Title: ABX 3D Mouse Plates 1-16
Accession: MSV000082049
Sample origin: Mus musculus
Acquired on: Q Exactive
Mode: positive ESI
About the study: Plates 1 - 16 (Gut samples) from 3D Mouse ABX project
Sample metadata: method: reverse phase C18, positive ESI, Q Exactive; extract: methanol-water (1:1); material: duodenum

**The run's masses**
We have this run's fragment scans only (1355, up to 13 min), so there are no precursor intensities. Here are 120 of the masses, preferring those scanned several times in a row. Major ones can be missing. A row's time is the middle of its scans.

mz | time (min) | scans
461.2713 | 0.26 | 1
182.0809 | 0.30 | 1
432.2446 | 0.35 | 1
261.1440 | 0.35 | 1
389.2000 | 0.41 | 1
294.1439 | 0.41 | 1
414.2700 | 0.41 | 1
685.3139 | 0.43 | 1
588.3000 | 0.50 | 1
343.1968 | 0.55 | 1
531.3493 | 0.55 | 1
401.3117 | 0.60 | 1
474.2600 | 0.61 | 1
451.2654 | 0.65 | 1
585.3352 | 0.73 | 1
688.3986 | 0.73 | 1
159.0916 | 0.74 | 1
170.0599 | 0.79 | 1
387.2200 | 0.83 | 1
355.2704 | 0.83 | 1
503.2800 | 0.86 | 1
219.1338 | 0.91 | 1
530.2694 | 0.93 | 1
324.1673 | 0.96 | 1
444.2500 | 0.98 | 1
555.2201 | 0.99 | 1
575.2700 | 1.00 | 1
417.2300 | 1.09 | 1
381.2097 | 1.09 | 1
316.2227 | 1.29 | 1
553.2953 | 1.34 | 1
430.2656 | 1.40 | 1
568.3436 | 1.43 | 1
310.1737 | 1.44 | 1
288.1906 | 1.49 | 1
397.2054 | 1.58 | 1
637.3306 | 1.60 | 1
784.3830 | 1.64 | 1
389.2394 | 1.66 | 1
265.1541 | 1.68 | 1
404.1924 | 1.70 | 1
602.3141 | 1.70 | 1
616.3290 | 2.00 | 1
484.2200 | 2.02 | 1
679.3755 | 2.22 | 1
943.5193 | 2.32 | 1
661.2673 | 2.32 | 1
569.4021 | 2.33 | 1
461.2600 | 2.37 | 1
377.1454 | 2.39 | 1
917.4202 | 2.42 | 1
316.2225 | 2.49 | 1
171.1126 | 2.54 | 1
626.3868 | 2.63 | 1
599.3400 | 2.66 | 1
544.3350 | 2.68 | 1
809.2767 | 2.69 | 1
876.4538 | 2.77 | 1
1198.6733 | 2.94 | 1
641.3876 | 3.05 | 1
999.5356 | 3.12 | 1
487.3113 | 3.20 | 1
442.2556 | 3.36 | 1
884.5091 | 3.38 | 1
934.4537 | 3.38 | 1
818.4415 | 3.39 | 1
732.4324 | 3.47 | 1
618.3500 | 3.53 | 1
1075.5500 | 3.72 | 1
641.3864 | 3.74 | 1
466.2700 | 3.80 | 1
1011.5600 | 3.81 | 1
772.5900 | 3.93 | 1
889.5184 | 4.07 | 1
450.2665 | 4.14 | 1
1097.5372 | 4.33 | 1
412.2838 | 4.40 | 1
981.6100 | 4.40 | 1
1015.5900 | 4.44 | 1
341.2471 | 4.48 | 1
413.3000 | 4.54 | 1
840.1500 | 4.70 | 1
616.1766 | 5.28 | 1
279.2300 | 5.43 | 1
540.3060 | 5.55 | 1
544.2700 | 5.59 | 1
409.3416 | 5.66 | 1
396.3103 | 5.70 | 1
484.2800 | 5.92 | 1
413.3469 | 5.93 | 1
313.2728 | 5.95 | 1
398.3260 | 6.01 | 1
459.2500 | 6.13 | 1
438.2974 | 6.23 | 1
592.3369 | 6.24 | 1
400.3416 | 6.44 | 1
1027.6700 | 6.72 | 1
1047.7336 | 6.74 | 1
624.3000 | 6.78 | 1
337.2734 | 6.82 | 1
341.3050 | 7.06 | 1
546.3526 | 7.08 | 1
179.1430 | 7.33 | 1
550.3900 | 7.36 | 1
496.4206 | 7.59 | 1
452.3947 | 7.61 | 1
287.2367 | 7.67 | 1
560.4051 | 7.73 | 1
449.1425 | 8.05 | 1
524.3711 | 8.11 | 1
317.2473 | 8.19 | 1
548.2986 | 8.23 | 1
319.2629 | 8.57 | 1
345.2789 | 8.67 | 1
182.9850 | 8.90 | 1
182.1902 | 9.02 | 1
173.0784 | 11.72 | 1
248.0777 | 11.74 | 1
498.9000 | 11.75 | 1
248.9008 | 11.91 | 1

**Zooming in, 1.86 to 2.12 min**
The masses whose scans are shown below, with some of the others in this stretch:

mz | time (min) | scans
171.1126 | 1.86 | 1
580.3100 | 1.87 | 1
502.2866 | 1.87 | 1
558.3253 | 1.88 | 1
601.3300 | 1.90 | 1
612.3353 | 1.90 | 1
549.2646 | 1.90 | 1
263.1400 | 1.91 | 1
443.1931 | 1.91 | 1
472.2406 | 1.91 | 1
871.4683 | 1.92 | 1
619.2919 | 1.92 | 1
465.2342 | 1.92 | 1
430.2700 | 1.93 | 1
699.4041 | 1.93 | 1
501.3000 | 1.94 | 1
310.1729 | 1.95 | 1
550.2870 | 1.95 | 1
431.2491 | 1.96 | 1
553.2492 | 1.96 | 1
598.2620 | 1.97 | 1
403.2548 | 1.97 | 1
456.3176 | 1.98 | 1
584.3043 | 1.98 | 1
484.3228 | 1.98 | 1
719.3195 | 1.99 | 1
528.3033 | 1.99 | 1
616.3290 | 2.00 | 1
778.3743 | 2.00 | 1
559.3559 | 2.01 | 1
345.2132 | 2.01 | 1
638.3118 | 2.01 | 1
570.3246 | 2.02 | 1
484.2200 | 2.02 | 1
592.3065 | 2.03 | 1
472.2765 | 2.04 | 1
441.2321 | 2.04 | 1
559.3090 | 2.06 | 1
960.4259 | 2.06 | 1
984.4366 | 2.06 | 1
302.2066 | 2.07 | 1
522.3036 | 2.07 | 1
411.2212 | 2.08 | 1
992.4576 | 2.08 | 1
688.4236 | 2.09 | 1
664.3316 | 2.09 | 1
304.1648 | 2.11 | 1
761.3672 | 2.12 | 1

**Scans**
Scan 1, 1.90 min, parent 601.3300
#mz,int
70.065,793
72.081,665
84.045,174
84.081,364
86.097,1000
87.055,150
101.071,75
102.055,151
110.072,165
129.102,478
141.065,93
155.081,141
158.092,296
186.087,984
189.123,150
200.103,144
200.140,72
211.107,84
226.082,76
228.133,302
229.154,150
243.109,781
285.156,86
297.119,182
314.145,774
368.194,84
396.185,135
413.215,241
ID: Small ions: 158.092 C6H12N3O2+, 141.065 C6H9N2O2+, 102.055 C4H8NO2+, 101.071 C4H9N2O+, 87.055 C3H7N2O+, 86.097 C5H12N+, 84.081 C5H10N+, 84.045 C4H6NO+, 72.081 C4H10N+, 70.065 C4H8N+.

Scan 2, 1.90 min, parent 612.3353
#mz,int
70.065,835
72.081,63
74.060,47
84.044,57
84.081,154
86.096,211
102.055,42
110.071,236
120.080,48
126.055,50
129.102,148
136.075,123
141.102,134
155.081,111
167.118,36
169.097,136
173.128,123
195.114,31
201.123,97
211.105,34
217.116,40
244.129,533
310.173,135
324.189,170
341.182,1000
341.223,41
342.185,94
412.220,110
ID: Ion formula probably C27H46N7O9+. Class: Polypeptides.
Peaks:
70.065 = C4H8N+
72.081 = C4H10N+
74.060 = C3H8NO+
84.044 = C4H6NO+
84.081 = C5H10N+
86.096 = C5H12N+
102.055 = C4H8NO2+
110.071 = C5H8N3+
120.080 = C8H10N+
126.055 = C6H8NO2+
136.075 = C8H10NO+
141.102 = C7H13N2O+
155.081 = C7H11N2O2+
169.097 = C8H13N2O2+
173.128 = C8H17N2O2+
201.123 = C9H17N2O3+
244.129 = C10H18N3O4+
341.223 = C21H29N2O2+
412.220 = C18H30N5O6+

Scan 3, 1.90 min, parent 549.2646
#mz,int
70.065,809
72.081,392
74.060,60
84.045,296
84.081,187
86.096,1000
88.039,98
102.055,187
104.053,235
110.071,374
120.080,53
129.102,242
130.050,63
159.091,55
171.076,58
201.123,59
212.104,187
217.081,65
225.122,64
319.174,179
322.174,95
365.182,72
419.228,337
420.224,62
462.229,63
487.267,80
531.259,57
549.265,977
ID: Formula candidates: C27H42N4O4PS+, score 0.33. Small ions: 171.076 C7H11N2O3+, 159.091 C10H11N2+, 130.050 C5H8NO3+, 120.080 C8H10N+, 110.071 C5H8N3+, 102.055 C4H8NO2+, 88.039 C3H6NO2+, 86.096 C5H12N+, 84.081 C5H10N+, 84.045 C4H6NO+, 74.060 C3H8NO+, 72.081 C4H10N+, 70.065 C4H8N+.

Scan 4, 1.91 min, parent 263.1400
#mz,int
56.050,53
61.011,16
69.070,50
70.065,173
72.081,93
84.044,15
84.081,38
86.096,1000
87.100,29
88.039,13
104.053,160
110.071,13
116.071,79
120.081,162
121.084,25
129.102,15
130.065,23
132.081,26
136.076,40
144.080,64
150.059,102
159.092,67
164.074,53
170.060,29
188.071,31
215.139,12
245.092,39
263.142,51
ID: Ion formula probably C14H19N2O3+. May be an in-source fragment.
Peaks:
56.050 = C3H6N+
69.070 = C5H9+
70.065 = C4H8N+
72.081 = C4H10N+
86.096 = C5H12N+
116.071 = C5H10NO2+
120.081 = C8H10N+
136.076 = C8H10NO+
144.080 = C10H10N+
159.092 = C10H11N2+
263.142 = C14H19N2O3+ precursor

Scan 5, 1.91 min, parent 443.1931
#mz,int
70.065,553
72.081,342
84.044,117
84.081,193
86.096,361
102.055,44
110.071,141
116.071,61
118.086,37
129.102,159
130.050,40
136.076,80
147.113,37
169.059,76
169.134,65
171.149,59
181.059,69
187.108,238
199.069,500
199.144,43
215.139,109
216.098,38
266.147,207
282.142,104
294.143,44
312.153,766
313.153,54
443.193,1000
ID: Ion formula probably C17H32N4NaO6S+. Another ion of the same compound would help confirm this.
Peaks:
70.065 = C4H8N+
72.081 = C4H10N+
84.044 = C4H6NO+
84.081 = C5H10N+
86.096 = C5H12N+
102.055 = C4H8NO2+
110.071 = C5H8N3+
116.071 = C5H10NO2+
118.086 = C5H12NO2+
130.050 = C5H8NO3+
136.076 = C8H10NO+
147.113 = C6H15N2O2+
169.059 = C5H10N2NaO3+
169.134 = C9H17N2O+
171.149 = C9H19N2O+
181.059 = C6H10N2NaO3+
187.108 = C8H15N2O3+
199.069 = C6H12N2NaO4+
199.144 = C10H19N2O2+
215.139 = C10H19N2O3+
216.098 = C8H14N3O4+
266.147 = C11H21N3NaO3+
282.142 = C11H21N3NaO4+
294.143 = C12H21N3NaO4+
312.153 = C12H23N3NaO5+
443.193 = C17H32N4NaO6S+ precursor

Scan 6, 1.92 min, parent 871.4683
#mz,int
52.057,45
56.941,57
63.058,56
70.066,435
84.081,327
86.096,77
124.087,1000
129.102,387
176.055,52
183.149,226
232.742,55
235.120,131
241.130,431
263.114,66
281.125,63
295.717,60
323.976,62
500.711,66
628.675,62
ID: Small ions: 86.096 C5H12N+, 84.081 C5H10N+, 70.066 C4H8N+.

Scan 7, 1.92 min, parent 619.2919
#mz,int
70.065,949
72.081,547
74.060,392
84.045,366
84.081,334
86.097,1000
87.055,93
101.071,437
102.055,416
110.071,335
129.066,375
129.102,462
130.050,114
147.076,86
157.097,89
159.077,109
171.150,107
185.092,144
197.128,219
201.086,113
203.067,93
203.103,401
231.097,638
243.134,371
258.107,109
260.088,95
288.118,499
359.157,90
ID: Small ions: 171.150 C9H19N2O+, 159.077 C6H11N2O3+, 157.097 C7H13N2O2+, 147.076 C5H11N2O3+, 130.050 C5H8NO3+, 129.066 C5H9N2O2+, 110.071 C5H8N3+, 102.055 C4H8NO2+, 101.071 C4H9N2O+, 87.055 C3H7N2O+, 86.097 C5H12N+, 84.081 C5H10N+, 84.045 C4H6NO+, 74.060 C3H8NO+, 72.081 C4H10N+, 70.065 C4H8N+.

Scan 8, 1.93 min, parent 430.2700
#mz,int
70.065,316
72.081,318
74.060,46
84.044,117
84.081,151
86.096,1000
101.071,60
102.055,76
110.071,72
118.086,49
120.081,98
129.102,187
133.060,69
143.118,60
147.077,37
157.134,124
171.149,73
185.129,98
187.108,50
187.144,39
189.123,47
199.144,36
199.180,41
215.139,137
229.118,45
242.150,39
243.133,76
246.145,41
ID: Formula candidates: C24H36N3O4+, score 0.49. Small ions: 171.149 C9H19N2O+, 157.134 C8H17N2O+, 143.118 C7H15N2O+, 120.081 C8H10N+, 110.071 C5H8N3+, 102.055 C4H8NO2+, 101.071 C4H9N2O+, 86.096 C5H12N+, 84.081 C5H10N+, 84.044 C4H6NO+, 72.081 C4H10N+, 70.065 C4H8N+.

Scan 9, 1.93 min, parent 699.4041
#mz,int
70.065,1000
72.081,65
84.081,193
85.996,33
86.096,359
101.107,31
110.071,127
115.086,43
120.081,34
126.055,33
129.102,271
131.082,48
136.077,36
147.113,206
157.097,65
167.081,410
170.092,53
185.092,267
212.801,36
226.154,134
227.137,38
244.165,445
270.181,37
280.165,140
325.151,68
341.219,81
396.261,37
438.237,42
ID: Ion formula probably C31H55N8O10+.
Peaks:
70.065 = C4H8N+
72.081 = C4H10N+
84.081 = C5H10N+
86.096 = C5H12N+
110.071 = C5H8N3+
115.086 = C5H11N2O+
131.082 = C5H11N2O2+
147.113 = C6H15N2O2+
157.097 = C7H13N2O2+
167.081 = C8H11N2O2+
170.092 = C7H12N3O2+
185.092 = C8H13N2O3+
226.154 = C11H20N3O2+
244.165 = C11H22N3O3+
280.165 = C14H22N3O3+

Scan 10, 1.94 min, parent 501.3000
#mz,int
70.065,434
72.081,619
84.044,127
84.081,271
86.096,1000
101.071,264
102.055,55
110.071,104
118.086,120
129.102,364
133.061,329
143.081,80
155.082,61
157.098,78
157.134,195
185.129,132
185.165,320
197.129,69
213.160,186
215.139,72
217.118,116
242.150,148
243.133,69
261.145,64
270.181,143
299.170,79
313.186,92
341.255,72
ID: Ion C22H41N6O7+, likely [M+H]+ of C22H40N6O7; structure open. A better scan would help confirm this.
Peaks:
70.065 = C4H8N+
72.081 = C4H10N+
84.044 = C4H6NO+
84.081 = C5H10N+
86.096 = C5H12N+
101.071 = C4H9N2O+
102.055 = C4H8NO2+
110.071 = C5H8N3+
118.086 = C5H12NO2+
133.061 = C4H9N2O3+
143.081 = C6H11N2O2+
155.082 = C7H11N2O2+
157.098 = C7H13N2O2+
157.134 = C8H17N2O+
185.129 = C9H17N2O2+
185.165 = C10H21N2O+
197.129 = C10H17N2O2+
213.160 = C11H21N2O2+
215.139 = C10H19N2O3+
217.118 = C9H17N2O4+
242.150 = C11H20N3O3+
270.181 = C13H24N3O3+
299.170 = C13H23N4O4+
313.186 = C14H25N4O4+
341.255 = C17H33N4O3+
Possible structures for C22H40N6O7 [M+H]+ (probability):
CCC(C)C(NC(=O)C(C)N)C(=O)NC(CCC(N)=O)C(=O)NC(C)C(=O)NC(C(=O)O)C(C)C 12%
CC(C)CC(NC(=O)C(C)N)C(=O)NC(CCC(N)=O)C(=O)NC(C)C(=O)NC(C(=O)O)C(C)C (in silico) 4%
none of these 84%

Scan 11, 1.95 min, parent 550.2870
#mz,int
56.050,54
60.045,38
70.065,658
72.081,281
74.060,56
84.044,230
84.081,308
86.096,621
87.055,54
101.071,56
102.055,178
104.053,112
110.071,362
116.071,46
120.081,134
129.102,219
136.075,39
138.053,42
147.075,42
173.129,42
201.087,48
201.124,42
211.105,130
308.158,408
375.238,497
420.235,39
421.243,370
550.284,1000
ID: Formula candidates: C26H40N5O8+, score 0.13. Small ions: 120.081 C8H10N+, 116.071 C5H10NO2+, 110.071 C5H8N3+, 102.055 C4H8NO2+, 101.071 C4H9N2O+, 87.055 C3H7N2O+, 86.096 C5H12N+, 84.081 C5H10N+, 84.044 C4H6NO+, 74.060 C3H8NO+, 72.081 C4H10N+, 70.065 C4H8N+, 60.045 C2H6NO+, 56.050 C3H6N+.

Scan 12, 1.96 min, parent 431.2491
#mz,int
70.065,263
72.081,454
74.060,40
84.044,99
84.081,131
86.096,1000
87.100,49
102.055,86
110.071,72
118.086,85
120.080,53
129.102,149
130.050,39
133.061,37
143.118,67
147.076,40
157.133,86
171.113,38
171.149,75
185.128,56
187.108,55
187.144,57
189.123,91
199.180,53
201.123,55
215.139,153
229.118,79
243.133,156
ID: Tentatively CCC(C)C(N)C(=O)NC(C)C(=O)NC(C(=O)NC(CCC(=O)O)C(=O)O)C(C)C or a related isomer (C19H34N4O7, [M+H]+).
Peaks:
70.065 = C4H8N+
72.081 = C4H10N+
84.044 = C4H6NO+
84.081 = C5H10N+
86.096 = C5H12N+
102.055 = C4H8NO2+
110.071 = C5H8N3+
118.086 = C5H12NO2+
120.080 = C8H10N+
143.118 = C7H15N2O+
157.133 = C8H17N2O+
171.149 = C9H19N2O+
185.128 = C9H17N2O2+
187.108 = C8H15N2O3+
187.144 = C9H19N2O2+
189.123 = C8H17N2O3+
199.180 = C11H23N2O+
201.123 = C9H17N2O3+
215.139 = C10H19N2O3+
229.118 = C10H17N2O4+
243.133 = C11H19N2O4+

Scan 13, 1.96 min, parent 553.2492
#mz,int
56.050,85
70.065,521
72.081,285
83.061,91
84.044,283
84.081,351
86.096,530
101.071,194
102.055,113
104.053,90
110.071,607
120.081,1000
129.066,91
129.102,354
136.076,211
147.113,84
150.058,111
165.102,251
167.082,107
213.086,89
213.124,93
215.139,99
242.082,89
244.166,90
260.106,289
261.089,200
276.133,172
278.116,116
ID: Small ions: 167.082 C8H11N2O2+, 165.102 C9H13N2O+, 147.113 C6H15N2O2+, 136.076 C8H10NO+, 129.066 C5H9N2O2+, 120.081 C8H10N+, 110.071 C5H8N3+, 102.055 C4H8NO2+, 101.071 C4H9N2O+, 86.096 C5H12N+, 84.081 C5H10N+, 84.044 C4H6NO+, 83.061 C4H7N2+, 72.081 C4H10N+, 70.065 C4H8N+, 56.050 C3H6N+.

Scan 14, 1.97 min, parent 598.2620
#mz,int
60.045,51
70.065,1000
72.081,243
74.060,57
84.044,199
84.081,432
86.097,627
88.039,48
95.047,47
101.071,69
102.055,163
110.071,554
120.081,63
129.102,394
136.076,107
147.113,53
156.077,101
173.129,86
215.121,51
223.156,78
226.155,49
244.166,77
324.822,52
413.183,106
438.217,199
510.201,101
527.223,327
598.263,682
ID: Small ions: 173.129 C8H17N2O2+, 156.077 C6H10N3O2+, 147.113 C6H15N2O2+, 136.076 C8H10NO+, 120.081 C8H10N+, 110.071 C5H8N3+, 102.055 C4H8NO2+, 101.071 C4H9N2O+, 86.097 C5H12N+, 84.081 C5H10N+, 84.044 C4H6NO+, 74.060 C3H8NO+, 72.081 C4H10N+, 70.065 C4H8N+, 60.045 C2H6NO+.

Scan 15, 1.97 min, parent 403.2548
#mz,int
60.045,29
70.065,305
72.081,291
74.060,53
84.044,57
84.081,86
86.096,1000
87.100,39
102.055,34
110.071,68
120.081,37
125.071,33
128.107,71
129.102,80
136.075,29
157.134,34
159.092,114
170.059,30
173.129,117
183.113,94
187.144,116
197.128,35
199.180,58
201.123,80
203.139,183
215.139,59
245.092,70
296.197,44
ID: Ion C18H35N4O6+, likely [M+H]+ of C18H34N4O6; structure open.
Peaks:
70.065 = C4H8N+
72.081 = C4H10N+
74.060 = C3H8NO+
84.044 = C4H6NO+
84.081 = C5H10N+
86.096 = C5H12N+
110.071 = C5H8N3+
128.107 = C7H14NO+
159.092 = C10H11N2+
173.129 = C8H17N2O2+
183.113 = C9H15N2O2+
187.144 = C9H19N2O2+
199.180 = C11H23N2O+
201.123 = C9H17N2O3+
203.139 = C9H19N2O3+
215.139 = C10H19N2O3+
296.197 = C15H26N3O3+

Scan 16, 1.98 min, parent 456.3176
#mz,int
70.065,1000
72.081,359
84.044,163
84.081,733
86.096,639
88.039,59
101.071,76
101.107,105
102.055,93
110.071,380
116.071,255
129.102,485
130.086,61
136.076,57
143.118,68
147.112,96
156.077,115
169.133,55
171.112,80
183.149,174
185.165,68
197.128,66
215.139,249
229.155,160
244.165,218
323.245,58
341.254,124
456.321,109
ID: Ion C22H42N5O5+, likely [M+H]+ of C22H41N5O5; structure open.
Peaks:
70.065 = C4H8N+
72.081 = C4H10N+
84.044 = C4H6NO+
84.081 = C5H10N+
86.096 = C5H12N+
88.039 = C3H6NO2+
101.071 = C4H9N2O+
101.107 = C5H13N2+
102.055 = C4H8NO2+
110.071 = C5H8N3+
116.071 = C5H10NO2+
130.086 = C6H12NO2+
136.076 = C8H10NO+
143.118 = C7H15N2O+
147.112 = C6H15N2O2+
156.077 = C6H10N3O2+
169.133 = C9H17N2O+
171.112 = C8H15N2O2+
183.149 = C10H19N2O+
185.165 = C10H21N2O+
197.128 = C10H17N2O2+
215.139 = C10H19N2O3+
229.155 = C11H21N2O3+
244.165 = C11H22N3O3+
323.245 = C17H31N4O2+
341.254 = C17H33N4O3+
456.321 = C22H42N5O5+ precursor
Possible structures for C22H41N5O5 [M+H]+ (probability):
CC(C)CC(NC(=O)C(NC(=O)C(N)CCCCN)C(C)C)C(=O)N1CCCC1C(=O)O (in silico) 7%
CCC(C)C(NC(=O)C(NC(=O)C(N)CCCCN)C(C)C)C(=O)N1CCCC1C(=O)O (in silico) 6%
none of these 87%

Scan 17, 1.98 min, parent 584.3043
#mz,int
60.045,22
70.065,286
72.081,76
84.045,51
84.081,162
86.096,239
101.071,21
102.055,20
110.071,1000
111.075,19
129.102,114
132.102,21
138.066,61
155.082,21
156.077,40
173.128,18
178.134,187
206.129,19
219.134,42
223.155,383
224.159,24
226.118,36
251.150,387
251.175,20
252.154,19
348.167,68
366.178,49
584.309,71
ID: Ion formula probably C25H42N7O9+.
Peaks:
70.065 = C4H8N+
72.081 = C4H10N+
84.045 = C4H6NO+
84.081 = C5H10N+
86.096 = C5H12N+
110.071 = C5H8N3+
138.066 = C6H8N3O+
156.077 = C6H10N3O2+
178.134 = C10H16N3+
223.155 = C11H19N4O+
251.150 = C12H19N4O2+
366.178 = C16H24N5O5+
584.309 = C25H42N7O9+ precursor

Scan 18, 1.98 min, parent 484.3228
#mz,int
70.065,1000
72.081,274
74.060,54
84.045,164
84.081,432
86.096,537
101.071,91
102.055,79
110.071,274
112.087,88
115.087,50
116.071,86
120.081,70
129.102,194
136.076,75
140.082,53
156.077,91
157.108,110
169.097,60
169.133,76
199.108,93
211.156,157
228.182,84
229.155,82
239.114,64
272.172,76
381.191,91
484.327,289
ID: Ion C22H42N7O5+, likely [M+H]+ of C22H41N7O5; structure open.
Peaks:
70.065 = C4H8N+
72.081 = C4H10N+
74.060 = C3H8NO+
84.045 = C4H6NO+
84.081 = C5H10N+
86.096 = C5H12N+
101.071 = C4H9N2O+
102.055 = C4H8NO2+
110.071 = C5H8N3+
112.087 = C5H10N3+
115.087 = C5H11N2O+
116.071 = C5H10NO2+
120.081 = C8H10N+
136.076 = C8H10NO+
140.082 = C6H10N3O+
156.077 = C6H10N3O2+
157.108 = C6H13N4O+
169.097 = C8H13N2O2+
169.133 = C9H17N2O+
199.108 = C9H15N2O3+
228.182 = C10H22N5O+
229.155 = C11H21N2O3+
239.114 = C10H15N4O3+
272.172 = C11H22N5O3+
484.327 = C22H42N7O5+ precursor

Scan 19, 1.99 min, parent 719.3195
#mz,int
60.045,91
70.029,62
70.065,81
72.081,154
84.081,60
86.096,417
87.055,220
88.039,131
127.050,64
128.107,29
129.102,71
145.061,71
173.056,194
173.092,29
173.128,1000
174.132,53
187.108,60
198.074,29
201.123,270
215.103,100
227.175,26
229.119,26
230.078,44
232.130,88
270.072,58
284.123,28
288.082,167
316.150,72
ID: Ion formula probably C28H47N8O14+.
Peaks:
60.045 = C2H6NO+
70.029 = C3H4NO+
70.065 = C4H8N+
72.081 = C4H10N+
84.081 = C5H10N+
86.096 = C5H12N+
87.055 = C3H7N2O+
88.039 = C3H6NO2+
127.050 = C5H7N2O2+
145.061 = C5H9N2O3+
173.056 = C6H9N2O4+
173.128 = C8H17N2O2+
187.108 = C8H15N2O3+
201.123 = C9H17N2O3+
230.078 = C9H8N7O+

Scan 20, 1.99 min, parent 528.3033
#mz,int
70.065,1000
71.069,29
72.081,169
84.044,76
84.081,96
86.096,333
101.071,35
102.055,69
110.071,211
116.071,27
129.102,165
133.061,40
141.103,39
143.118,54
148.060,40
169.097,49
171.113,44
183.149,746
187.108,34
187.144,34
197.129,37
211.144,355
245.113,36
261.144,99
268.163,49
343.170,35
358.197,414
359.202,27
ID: Ion formula probably C24H42N5O8+.
Peaks:
70.065 = C4H8N+
72.081 = C4H10N+
84.044 = C4H6NO+
84.081 = C5H10N+
86.096 = C5H12N+
102.055 = C4H8NO2+
110.071 = C5H8N3+
143.118 = C7H15N2O+
169.097 = C8H13N2O2+
171.113 = C8H15N2O2+
183.149 = C10H19N2O+
211.144 = C11H19N2O2+
261.144 = C11H21N2O5+
358.197 = C16H28N3O6+

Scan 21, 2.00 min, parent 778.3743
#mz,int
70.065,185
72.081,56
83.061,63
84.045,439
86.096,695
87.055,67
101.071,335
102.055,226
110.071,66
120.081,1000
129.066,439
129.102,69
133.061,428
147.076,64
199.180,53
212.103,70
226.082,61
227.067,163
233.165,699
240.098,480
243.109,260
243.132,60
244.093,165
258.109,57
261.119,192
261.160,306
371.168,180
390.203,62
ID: Small ions: 147.076 C5H11N2O3+, 129.066 C5H9N2O2+, 120.081 C8H10N+, 110.071 C5H8N3+, 102.055 C4H8NO2+, 101.071 C4H9N2O+, 87.055 C3H7N2O+, 86.096 C5H12N+, 84.045 C4H6NO+, 83.061 C4H7N2+, 72.081 C4H10N+, 70.065 C4H8N+.

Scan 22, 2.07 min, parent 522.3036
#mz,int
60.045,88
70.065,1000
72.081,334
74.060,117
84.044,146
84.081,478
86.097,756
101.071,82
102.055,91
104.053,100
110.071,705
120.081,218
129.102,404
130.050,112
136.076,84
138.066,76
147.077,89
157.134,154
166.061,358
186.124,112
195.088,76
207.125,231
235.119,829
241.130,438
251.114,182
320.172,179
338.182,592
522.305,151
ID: Ion C24H40N7O6+, likely [M+H]+ of C24H39N7O6; structure open. Class: Polypeptides.
Peaks:
60.045 = C2H6NO+
70.065 = C4H8N+
72.081 = C4H10N+
74.060 = C3H8NO+
84.044 = C4H6NO+
84.081 = C5H10N+
86.097 = C5H12N+
101.071 = C4H9N2O+
102.055 = C4H8NO2+
110.071 = C5H8N3+
120.081 = C8H10N+
130.050 = C5H8NO3+
136.076 = C8H10NO+
138.066 = C6H8N3O+
147.077 = C5H11N2O3+
157.134 = C8H17N2O+
166.061 = C7H8N3O2+
186.124 = C8H16N3O2+
195.088 = C8H11N4O2+
207.125 = C10H15N4O+
235.119 = C11H15N4O2+
241.130 = C10H17N4O3+
251.114 = C11H15N4O3+
320.172 = C15H22N5O3+
338.182 = C15H24N5O4+
522.305 = C24H40N7O6+ precursor

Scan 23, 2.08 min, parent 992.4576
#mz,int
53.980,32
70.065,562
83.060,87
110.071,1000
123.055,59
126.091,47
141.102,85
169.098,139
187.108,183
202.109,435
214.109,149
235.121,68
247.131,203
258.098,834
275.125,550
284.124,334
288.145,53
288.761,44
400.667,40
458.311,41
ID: Small ions: 123.055 C6H7N2O+, 110.071 C5H8N3+, 83.060 C4H7N2+, 70.065 C4H8N+.

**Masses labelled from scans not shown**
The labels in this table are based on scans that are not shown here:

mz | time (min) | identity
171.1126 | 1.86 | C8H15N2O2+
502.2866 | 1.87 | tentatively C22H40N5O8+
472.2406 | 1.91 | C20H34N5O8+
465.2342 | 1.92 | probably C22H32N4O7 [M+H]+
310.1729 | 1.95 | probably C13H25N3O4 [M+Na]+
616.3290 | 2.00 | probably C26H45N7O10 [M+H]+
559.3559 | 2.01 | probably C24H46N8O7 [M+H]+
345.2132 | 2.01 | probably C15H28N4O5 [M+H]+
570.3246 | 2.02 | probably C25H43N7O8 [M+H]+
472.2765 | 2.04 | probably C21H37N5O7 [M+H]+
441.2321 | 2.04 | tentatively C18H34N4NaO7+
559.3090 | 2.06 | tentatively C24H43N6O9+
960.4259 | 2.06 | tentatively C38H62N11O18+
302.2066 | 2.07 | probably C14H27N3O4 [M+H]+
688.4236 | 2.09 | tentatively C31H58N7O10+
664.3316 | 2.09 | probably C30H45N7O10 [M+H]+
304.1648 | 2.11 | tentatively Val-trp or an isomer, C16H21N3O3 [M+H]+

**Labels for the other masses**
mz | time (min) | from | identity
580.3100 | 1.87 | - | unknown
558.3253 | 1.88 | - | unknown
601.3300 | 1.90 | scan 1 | unknown
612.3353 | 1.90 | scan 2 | tentatively C27H46N7O9+
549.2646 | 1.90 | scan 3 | unknown
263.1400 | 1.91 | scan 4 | tentatively C14H19N2O3+
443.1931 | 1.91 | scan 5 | tentatively C17H32N4NaO6S+
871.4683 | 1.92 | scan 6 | unknown
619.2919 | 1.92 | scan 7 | unknown
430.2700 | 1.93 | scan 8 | unknown
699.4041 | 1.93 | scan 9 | tentatively C31H55N8O10+
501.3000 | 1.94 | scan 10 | probably C22H40N6O7 [M+H]+
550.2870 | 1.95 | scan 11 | unknown
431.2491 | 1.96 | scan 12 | tentatively CCC(C)C(N)C(=O)NC(C)C(=O)NC(C(=O)NC(CCC(=O)O)C(=O)O)C(C)C or an isomer, C19H34N4O7 [M+H]+
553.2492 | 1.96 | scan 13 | unknown
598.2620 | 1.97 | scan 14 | unknown
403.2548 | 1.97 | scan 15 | probably C18H34N4O6 [M+H]+
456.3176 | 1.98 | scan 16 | probably C22H41N5O5 [M+H]+
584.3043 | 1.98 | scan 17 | tentatively C25H42N7O9+
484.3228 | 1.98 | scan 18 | probably C22H41N7O5 [M+H]+
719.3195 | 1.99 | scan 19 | tentatively C28H47N8O14+
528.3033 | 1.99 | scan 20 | tentatively C24H42N5O8+
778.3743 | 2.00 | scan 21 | unknown
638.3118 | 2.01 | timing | probably [M+Na]+ of the molecule that gives 616.3290 (C26H45N7O10)
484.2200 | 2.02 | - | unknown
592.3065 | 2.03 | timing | probably [M+Na]+ of the molecule that gives 570.3246 (C25H43N7O8)
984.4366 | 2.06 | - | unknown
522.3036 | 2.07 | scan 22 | probably C24H39N7O6 [M+H]+
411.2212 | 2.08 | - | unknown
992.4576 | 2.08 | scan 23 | unknown
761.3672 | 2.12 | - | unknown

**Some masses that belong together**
- At 2.00 min, 2 masses probably come from one molecule, C26H45N7O10: 616.3290 [M+H]+ and 638.3118 [M+Na]+.
- At 2.02 min, 2 masses probably come from one molecule, C25H43N7O8: 570.3246 [M+H]+ and 592.3065 [M+Na]+.